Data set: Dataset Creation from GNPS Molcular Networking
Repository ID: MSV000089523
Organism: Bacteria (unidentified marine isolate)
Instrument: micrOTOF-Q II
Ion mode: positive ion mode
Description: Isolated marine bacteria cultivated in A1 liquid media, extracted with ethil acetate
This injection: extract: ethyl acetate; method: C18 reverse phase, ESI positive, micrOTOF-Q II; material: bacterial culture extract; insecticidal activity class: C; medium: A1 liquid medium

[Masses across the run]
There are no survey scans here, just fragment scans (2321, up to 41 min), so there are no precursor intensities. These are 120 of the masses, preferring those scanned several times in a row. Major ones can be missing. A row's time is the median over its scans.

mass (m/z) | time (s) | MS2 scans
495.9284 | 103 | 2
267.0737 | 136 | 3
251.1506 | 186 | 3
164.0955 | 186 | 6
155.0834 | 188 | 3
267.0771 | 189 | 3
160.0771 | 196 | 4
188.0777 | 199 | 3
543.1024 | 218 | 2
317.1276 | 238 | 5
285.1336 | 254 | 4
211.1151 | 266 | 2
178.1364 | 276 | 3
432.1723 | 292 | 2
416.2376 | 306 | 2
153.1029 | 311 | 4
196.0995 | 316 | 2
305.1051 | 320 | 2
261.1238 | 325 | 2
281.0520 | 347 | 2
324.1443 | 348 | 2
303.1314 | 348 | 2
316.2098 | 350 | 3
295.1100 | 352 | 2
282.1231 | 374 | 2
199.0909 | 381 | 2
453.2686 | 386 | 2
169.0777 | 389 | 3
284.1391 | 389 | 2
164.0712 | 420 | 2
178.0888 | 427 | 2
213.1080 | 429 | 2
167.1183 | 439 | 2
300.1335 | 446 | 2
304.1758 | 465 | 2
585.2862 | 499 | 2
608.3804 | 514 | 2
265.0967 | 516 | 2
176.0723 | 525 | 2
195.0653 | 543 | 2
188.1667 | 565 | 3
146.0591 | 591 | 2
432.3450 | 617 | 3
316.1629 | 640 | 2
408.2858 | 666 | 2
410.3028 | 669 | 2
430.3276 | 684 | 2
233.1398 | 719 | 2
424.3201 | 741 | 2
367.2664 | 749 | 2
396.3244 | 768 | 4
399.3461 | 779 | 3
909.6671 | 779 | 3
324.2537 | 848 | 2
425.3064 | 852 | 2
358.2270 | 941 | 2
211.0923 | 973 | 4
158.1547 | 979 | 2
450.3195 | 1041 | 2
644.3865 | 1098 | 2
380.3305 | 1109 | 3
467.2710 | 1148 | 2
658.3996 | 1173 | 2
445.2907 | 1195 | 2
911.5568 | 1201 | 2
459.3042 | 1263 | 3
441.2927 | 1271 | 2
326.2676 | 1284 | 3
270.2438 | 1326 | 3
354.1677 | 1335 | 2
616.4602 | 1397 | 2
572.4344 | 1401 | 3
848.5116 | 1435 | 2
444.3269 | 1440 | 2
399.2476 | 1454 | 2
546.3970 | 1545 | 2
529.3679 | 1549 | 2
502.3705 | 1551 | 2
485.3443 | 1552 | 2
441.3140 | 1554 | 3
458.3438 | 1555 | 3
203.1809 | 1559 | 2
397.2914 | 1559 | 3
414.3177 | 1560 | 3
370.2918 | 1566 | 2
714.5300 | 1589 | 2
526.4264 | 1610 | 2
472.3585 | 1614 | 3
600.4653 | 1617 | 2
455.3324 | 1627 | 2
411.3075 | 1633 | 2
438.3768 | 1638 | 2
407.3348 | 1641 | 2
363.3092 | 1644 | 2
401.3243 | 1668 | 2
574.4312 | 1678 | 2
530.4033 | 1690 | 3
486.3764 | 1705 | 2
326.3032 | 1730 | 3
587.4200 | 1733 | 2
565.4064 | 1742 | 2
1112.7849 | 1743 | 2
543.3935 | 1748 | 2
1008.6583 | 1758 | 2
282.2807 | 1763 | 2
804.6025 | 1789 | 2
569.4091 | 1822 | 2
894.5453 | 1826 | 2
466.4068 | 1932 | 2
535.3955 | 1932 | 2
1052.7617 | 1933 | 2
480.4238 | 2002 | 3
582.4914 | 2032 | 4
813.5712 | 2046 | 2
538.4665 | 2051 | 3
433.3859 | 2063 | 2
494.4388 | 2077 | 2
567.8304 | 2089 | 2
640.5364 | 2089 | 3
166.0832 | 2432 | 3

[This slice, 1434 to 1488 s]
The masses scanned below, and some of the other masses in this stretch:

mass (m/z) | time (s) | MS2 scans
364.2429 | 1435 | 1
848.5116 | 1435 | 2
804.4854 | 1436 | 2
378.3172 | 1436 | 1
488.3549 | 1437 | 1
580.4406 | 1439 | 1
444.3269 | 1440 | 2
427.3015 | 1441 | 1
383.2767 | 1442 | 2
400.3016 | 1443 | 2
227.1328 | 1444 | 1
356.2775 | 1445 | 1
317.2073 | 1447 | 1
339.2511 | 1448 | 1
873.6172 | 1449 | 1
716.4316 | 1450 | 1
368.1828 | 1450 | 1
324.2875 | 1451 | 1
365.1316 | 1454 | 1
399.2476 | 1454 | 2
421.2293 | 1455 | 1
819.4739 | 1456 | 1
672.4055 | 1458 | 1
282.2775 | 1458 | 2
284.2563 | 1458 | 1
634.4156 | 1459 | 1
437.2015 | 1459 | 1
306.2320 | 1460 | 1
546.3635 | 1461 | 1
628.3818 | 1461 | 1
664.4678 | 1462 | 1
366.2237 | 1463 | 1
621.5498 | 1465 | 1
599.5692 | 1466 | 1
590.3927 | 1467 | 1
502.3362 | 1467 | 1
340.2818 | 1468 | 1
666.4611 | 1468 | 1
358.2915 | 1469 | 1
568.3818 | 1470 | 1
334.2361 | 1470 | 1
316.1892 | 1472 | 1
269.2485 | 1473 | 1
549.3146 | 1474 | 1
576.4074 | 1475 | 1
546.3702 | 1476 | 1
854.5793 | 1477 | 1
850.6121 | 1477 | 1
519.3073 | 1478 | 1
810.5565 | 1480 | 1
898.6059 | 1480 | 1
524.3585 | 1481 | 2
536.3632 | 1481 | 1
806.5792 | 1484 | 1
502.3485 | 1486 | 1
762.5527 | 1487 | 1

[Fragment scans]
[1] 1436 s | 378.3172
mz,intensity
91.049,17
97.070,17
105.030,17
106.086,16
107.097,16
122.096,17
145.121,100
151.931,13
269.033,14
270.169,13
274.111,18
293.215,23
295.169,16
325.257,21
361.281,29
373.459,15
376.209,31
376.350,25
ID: By mass alone: 106.086 C4H12NO2+.

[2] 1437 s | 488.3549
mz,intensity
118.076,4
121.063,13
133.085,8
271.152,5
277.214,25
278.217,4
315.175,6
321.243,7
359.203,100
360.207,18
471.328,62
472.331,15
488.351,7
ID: [M+NH4]+ of C26H46O7; best candidate, uncertain: CC(C)(C)CC(C)(C)c1ccc(OCCOCCOCCOCCOCCOCCO)cc1. This scan alone may not settle the call. Estimated probability 0.67.
Candidates for C26H46O7 [M+NH4]+, with the chance of each:
CC(C)(C)CC(C)(C)c1ccc(OCCOCCOCCOCCOCCOCCO)cc1, p=67%
none of these, p=33%
Fragment ions:
121.063: C8H9O+
271.152: C14H23O5+
315.175: C16H27O6+ loss of C10H23NO
359.203: C18H31O7+ loss of C8H19N
471.328: C26H47O7+ loss of NH3
488.351: precursor

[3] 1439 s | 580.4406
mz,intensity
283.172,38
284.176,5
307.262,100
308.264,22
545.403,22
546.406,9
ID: Likely formula C30H58O9 ([M+NH4]+, ion C30H62NO9+). Estimated probability 0.73.
Candidates for C30H58O9 [M+NH4]+, with the chance of each:
CCCCCCC(O)CC=CCCCCCCCC(=O)OCCOCCOCCOCCOCCOCCO (in silico), p=14%
none of these, p=86%
Fragment ions:
283.172: C12H27O7+
307.262: C20H35O2+
545.403: C30H57O8+ loss of H2O + NH3

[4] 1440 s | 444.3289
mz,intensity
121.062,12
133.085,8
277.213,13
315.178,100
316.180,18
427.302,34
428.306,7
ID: [M+NH4]+ of C24H42O6, probably CC(C)(C)CC(C)(C)c1ccc(OCCOCCOCCOCCOCCO)cc1. Estimated probability 0.74.
Candidates for C24H42O6 [M+NH4]+, with the chance of each:
CC(C)(C)CC(C)(C)c1ccc(OCCOCCOCCOCCOCCO)cc1, p=74%
none of these, p=26%
Fragment ions:
315.178: C16H27O6+ loss of C8H19N
427.302: C24H43O6+ loss of NH3

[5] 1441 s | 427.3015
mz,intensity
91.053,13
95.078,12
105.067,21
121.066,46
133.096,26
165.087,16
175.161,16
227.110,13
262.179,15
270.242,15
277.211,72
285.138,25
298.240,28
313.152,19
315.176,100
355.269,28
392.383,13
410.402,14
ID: Comes out with scan 4, and together they fit one molecule, C24H42O6, as [M+NH4]+ there and [M+H]+ here. The ion is then C24H43O6+.

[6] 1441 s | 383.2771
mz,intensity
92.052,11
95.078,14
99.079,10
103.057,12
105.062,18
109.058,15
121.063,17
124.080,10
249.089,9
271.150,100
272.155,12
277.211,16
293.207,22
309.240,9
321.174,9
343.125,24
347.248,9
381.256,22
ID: Tentative composition C22H39O5+. Another ion of the same compound would help confirm this. Estimated probability 0.56.
Fragment ions:
99.079: C6H11O+
121.063: C8H9O+
271.150: C14H23O5+ loss of C8H16
293.207: C18H29O3+ loss of C4H10O2
309.240: C19H33O3+ loss of C3H6O2

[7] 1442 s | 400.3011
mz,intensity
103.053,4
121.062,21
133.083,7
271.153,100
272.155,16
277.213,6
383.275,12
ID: [M+NH4]+ of C22H38O5; best candidate, uncertain: Triton X-45(n=4), CC(C)(C)CC(C)(C)c1ccc(OCCOCCOCCOCCO)cc1. Estimated probability 0.52.
Candidates for C22H38O5 [M+NH4]+, with the chance of each:
Triton X-45(n=4), CC(C)(C)CC(C)(C)c1ccc(OCCOCCOCCOCCO)cc1, p=52%
CCCCCC(C)(C)c1ccc(OCCOCCOCCOCCO)cc1, p=3%
none of these, p=45%
Fragment ions:
103.053: C8H7+
271.153: C14H23O5+ loss of C8H19N
383.275: C22H39O5+ loss of NH3

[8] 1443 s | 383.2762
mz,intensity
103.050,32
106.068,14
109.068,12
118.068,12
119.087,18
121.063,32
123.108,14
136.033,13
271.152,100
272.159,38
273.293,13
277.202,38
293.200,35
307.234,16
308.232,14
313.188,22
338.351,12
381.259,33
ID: Appears at about the same time as scan 7, and the two masses fit one molecule, C22H38O5, as [M+NH4]+ there and [M+H]+ here. The ion is then C22H39O5+.

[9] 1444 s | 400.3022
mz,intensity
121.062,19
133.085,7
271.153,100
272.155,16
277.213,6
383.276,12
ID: [M+NH4]+ of C22H38O5; best candidate, uncertain: Triton X-45(n=4), CC(C)(C)CC(C)(C)c1ccc(OCCOCCOCCOCCO)cc1. Estimated probability 0.65. Class: Benzene and substituted derivatives.
Candidates for C22H38O5 [M+NH4]+, with the chance of each:
Triton X-45(n=4), CC(C)(C)CC(C)(C)c1ccc(OCCOCCOCCOCCO)cc1, p=65%
CCCCCC(C)(C)c1ccc(OCCOCCOCCOCCO)cc1, p=3%
none of these, p=32%
Fragment ions:
121.062: C8H9O+
271.153: C14H23O5+ loss of C8H19N
383.276: C22H39O5+ loss of NH3

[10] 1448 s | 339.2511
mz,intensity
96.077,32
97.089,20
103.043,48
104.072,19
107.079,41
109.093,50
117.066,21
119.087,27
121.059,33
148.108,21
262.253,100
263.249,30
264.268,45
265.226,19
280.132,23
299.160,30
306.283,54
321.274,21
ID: By mass alone: 107.079 C3H11N2O2+.

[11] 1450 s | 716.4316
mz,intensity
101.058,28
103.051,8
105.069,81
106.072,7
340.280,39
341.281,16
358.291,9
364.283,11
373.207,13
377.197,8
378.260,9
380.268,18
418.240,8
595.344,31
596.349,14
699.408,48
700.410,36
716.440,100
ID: Ranked ion formulas (unconfirmed): C35H62N3O12+, score 0.34; C39H62N3O7S+, score 0.09.

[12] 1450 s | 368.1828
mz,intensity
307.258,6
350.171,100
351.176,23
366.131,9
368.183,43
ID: Mass differences fit H2O to 350.171. Ranked ion formulas (unconfirmed): C17H26N3O6+, score 0.35.

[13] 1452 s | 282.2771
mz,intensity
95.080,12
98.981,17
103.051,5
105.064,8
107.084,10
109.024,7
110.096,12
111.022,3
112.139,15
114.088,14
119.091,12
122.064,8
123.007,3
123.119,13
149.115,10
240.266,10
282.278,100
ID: Mass differences fit C2H2O to 240.266.

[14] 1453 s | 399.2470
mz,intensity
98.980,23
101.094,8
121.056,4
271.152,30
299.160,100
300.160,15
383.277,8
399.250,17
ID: [M+H]+ of C18H39O7P; a weak lead is Tri(butoxyethyl)phosphate, CCCCOCCOP(=O)(OCCOCCCC)OCCOCCCC or something close to it. Estimated probability 0.58.
Fragment ions:
101.094: C6H13O+
299.160: C12H28O6P+ loss of C6H12O
399.250: precursor

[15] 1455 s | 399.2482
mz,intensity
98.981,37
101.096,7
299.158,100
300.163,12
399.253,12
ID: [M+H]+ of C18H39O7P; a weak lead is Tri(butoxyethyl)phosphate, CCCCOCCOP(=O)(OCCOCCCC)OCCOCCCC or something close to it. Estimated probability 0.65. Class: Organic phosphoric acids and derivatives.
Candidates for C18H39O7P [M+H]+, with the chance of each:
Tri(butoxyethyl)phosphate, CCCCOCCOP(=O)(OCCOCCCC)OCCOCCCC, p=60%
tris[1-(2-methylpropoxy)ethyl] phosphate, CC(C)COC(C)OP(=O)(OC(C)OCC(C)C)OC(C)OCC(C)C, p=8%
none of these, p=32%
Fragment ions:
101.096: C6H13O+
299.158: C12H28O6P+ loss of C6H12O
399.253: precursor

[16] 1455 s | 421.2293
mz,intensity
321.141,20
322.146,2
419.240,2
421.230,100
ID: Appears at about the same time as scan 14, and together they fit one molecule, C18H39O7P, as [M+H]+ there and [M+Na]+ here. [M+Na]+ of C18H39O7P; best candidate, uncertain: Tri(butoxyethyl)phosphate, CCCCOCCOP(=O)(OCCOCCCC)OCCOCCCC. Estimated probability 0.60.
Candidates for C18H39O7P [M+Na]+, with the chance of each:
Tri(butoxyethyl)phosphate, CCCCOCCOP(=O)(OCCOCCCC)OCCOCCCC, p=60%
none of these, p=40%
Fragment ions:
321.141: C12H27NaO6P+ loss of C6H12O
421.230: precursor

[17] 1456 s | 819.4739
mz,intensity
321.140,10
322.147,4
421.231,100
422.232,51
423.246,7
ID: Elutes with scan 14, and together they fit one molecule, C18H39O7P, as [M+H]+ there and [2M+Na]+ here. That would make the ion C36H78NaO14P2+.

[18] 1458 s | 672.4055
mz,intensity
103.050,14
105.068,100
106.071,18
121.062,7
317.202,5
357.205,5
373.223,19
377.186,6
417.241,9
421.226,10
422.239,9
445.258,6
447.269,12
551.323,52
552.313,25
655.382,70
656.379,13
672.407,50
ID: Ranked ion formulas (unconfirmed): C33H58N3O11+, score 0.30; C31H59N3NaO11+, score 0.09.

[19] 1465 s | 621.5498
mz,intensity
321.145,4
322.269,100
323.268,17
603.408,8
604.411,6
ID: Composition C36H74N2NaO4+; not identified further. Another ion of the same compound would help confirm this. Estimated probability 0.97.
Fragment ions:
322.269: C18H37NNaO2+

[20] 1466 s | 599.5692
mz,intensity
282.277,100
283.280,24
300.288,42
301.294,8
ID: Composition C36H75N2O4+; not identified further. Estimated probability 1.00.
Fragment ions:
282.277: C18H36NO+
300.288: C18H38NO2+

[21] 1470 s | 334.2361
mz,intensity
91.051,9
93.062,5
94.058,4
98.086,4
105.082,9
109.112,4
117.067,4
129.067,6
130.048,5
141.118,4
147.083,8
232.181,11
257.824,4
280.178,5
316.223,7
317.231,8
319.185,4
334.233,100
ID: Tentative composition C20H32NO3+.

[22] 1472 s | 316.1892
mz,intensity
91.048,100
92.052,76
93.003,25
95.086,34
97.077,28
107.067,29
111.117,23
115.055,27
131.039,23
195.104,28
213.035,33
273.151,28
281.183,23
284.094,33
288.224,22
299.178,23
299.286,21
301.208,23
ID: By mass alone: 111.117 C8H15+, 97.077 C5H9N2+, 95.086 C7H11+.

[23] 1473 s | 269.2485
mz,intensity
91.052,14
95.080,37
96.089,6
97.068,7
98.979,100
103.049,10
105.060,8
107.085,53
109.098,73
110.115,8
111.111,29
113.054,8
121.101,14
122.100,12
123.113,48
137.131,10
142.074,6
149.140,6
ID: No confident match or formula.

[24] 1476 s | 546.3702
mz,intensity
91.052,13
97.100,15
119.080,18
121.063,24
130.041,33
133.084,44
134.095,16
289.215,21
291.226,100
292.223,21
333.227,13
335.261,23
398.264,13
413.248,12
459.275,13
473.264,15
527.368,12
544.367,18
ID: By mass alone: 97.100 C7H13+.

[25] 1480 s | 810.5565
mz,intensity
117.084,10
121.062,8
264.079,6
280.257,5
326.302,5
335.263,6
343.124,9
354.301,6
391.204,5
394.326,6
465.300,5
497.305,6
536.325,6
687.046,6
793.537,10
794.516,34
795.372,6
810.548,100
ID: Tentative composition C41H80NO14+. This scan alone may not settle the call. Estimated probability 0.85.
Fragment ions:
326.302: C20H40NO2+
343.124: C12H23O11+
354.301: C21H40NO3+
391.204: C29H27O+
394.326: C24H44NO3+
465.300: C23H45O9+
794.516: C40H76NO14+ loss of CH4
810.548: precursor

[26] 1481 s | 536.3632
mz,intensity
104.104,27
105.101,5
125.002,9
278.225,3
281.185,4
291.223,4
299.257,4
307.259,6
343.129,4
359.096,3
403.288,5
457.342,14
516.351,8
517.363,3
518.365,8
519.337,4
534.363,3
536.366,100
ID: Mass differences fit NH3 to 519.337, HF to 516.351. By mass alone: 105.101 C4H13N2O+.

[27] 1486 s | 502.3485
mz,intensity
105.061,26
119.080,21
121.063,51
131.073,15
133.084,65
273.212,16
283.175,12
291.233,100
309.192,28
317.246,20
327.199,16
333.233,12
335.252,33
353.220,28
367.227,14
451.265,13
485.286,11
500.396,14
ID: Unknown.

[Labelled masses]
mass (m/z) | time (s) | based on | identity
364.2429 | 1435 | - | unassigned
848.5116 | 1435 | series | likely an ethoxylated polymer, in a series 44.026 Da apart in neutral mass
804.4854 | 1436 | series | likely an ethoxylated polymer, in a series 44.026 Da apart in neutral mass
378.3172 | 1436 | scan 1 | unassigned
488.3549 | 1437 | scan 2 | tentatively CC(C)(C)CC(C)(C)c1ccc(OCCOCCOCCOCCOCCOCCO)cc1, C26H46O7 [M+NH4]+, usually a lab contaminant
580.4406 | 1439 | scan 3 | probably C30H58O9 [M+NH4]+
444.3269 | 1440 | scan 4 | likely CC(C)(C)CC(C)(C)c1ccc(OCCOCCOCCOCCOCCO)cc1, C24H42O6 [M+NH4]+, usually a lab contaminant
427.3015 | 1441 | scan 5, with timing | probably [M+H]+ of the molecule that gives 444.3269 (likely CC(C)(C)CC(C)(C)c1ccc(OCCOCCOCCOCCOCCO)cc1), usually a lab contaminant
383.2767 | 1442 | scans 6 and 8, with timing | probably [M+H]+ of the molecule that gives 400.3016 (tentatively Triton X-45(n=4)), usually a lab contaminant
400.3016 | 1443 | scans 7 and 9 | tentatively Triton X-45(n=4), C22H38O5 [M+NH4]+, usually a lab contaminant
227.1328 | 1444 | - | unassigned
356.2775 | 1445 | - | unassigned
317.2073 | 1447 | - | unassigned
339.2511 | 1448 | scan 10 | unassigned
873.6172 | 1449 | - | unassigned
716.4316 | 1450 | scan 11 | unassigned
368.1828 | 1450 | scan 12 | unassigned
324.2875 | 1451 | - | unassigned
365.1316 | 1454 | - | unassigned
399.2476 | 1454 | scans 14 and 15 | tentatively Tri(butoxyethyl)phosphate or an isomer, C18H39O7P [M+H]+, usually a lab contaminant
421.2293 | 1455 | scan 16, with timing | probably [M+Na]+ of the molecule that gives 399.2476 (tentatively Tri(butoxyethyl)phosphate or an isomer), usually a lab contaminant
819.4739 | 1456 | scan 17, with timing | probably [2M+Na]+ of the molecule that gives 399.2476 (tentatively Tri(butoxyethyl)phosphate or an isomer), usually a lab contaminant
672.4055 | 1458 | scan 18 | unassigned
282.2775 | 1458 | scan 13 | unassigned
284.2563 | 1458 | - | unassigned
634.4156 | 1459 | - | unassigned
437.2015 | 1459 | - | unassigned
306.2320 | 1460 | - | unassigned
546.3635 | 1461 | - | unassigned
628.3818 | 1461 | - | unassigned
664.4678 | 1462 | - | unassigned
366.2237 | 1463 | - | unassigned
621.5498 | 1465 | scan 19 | probably C36H74N2NaO4+
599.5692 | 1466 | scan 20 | C36H75N2O4+
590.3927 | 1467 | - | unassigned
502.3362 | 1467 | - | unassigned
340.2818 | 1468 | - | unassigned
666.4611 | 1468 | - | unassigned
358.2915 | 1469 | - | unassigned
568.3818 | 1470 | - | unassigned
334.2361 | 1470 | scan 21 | tentatively C20H32NO3+
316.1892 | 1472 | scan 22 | unassigned
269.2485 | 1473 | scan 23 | unassigned
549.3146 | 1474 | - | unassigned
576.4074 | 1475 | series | likely an ethoxylated polymer, in a series 44.026 Da apart in neutral mass
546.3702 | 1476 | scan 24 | unassigned
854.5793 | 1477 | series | likely an ethoxylated polymer, in a series 44.026 Da apart in neutral mass
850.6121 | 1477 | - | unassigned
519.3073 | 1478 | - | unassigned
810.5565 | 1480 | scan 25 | tentatively C41H80NO14+, in a PEG-type series, so probably a contaminant
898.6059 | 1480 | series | likely an ethoxylated polymer, in a series 44.026 Da apart in neutral mass
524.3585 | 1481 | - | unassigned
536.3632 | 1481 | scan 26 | unassigned
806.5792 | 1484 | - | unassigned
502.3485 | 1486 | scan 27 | unassigned
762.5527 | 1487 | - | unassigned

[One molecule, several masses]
- At 1440 s, 2 masses probably come from one molecule, likely CC(C)(C)CC(C)(C)c1ccc(OCCOCCOCCOCCOCCO)cc1 (C24H42O6), usually a lab contaminant: 444.3269 [M+NH4]+ and 427.3015 [M+H]+.
- At 1443 s, 2 masses probably come from one molecule, tentatively Triton X-45(n=4) (C22H38O5), usually a lab contaminant: 400.3016 [M+NH4]+ and 383.2767 [M+H]+.
- At 1454 s, 3 masses probably come from one molecule, tentatively Tri(butoxyethyl)phosphate or an isomer (C18H39O7P), usually a lab contaminant: 399.2476 [M+H]+, 421.2293 [M+Na]+ and 819.4739 [2M+Na]+.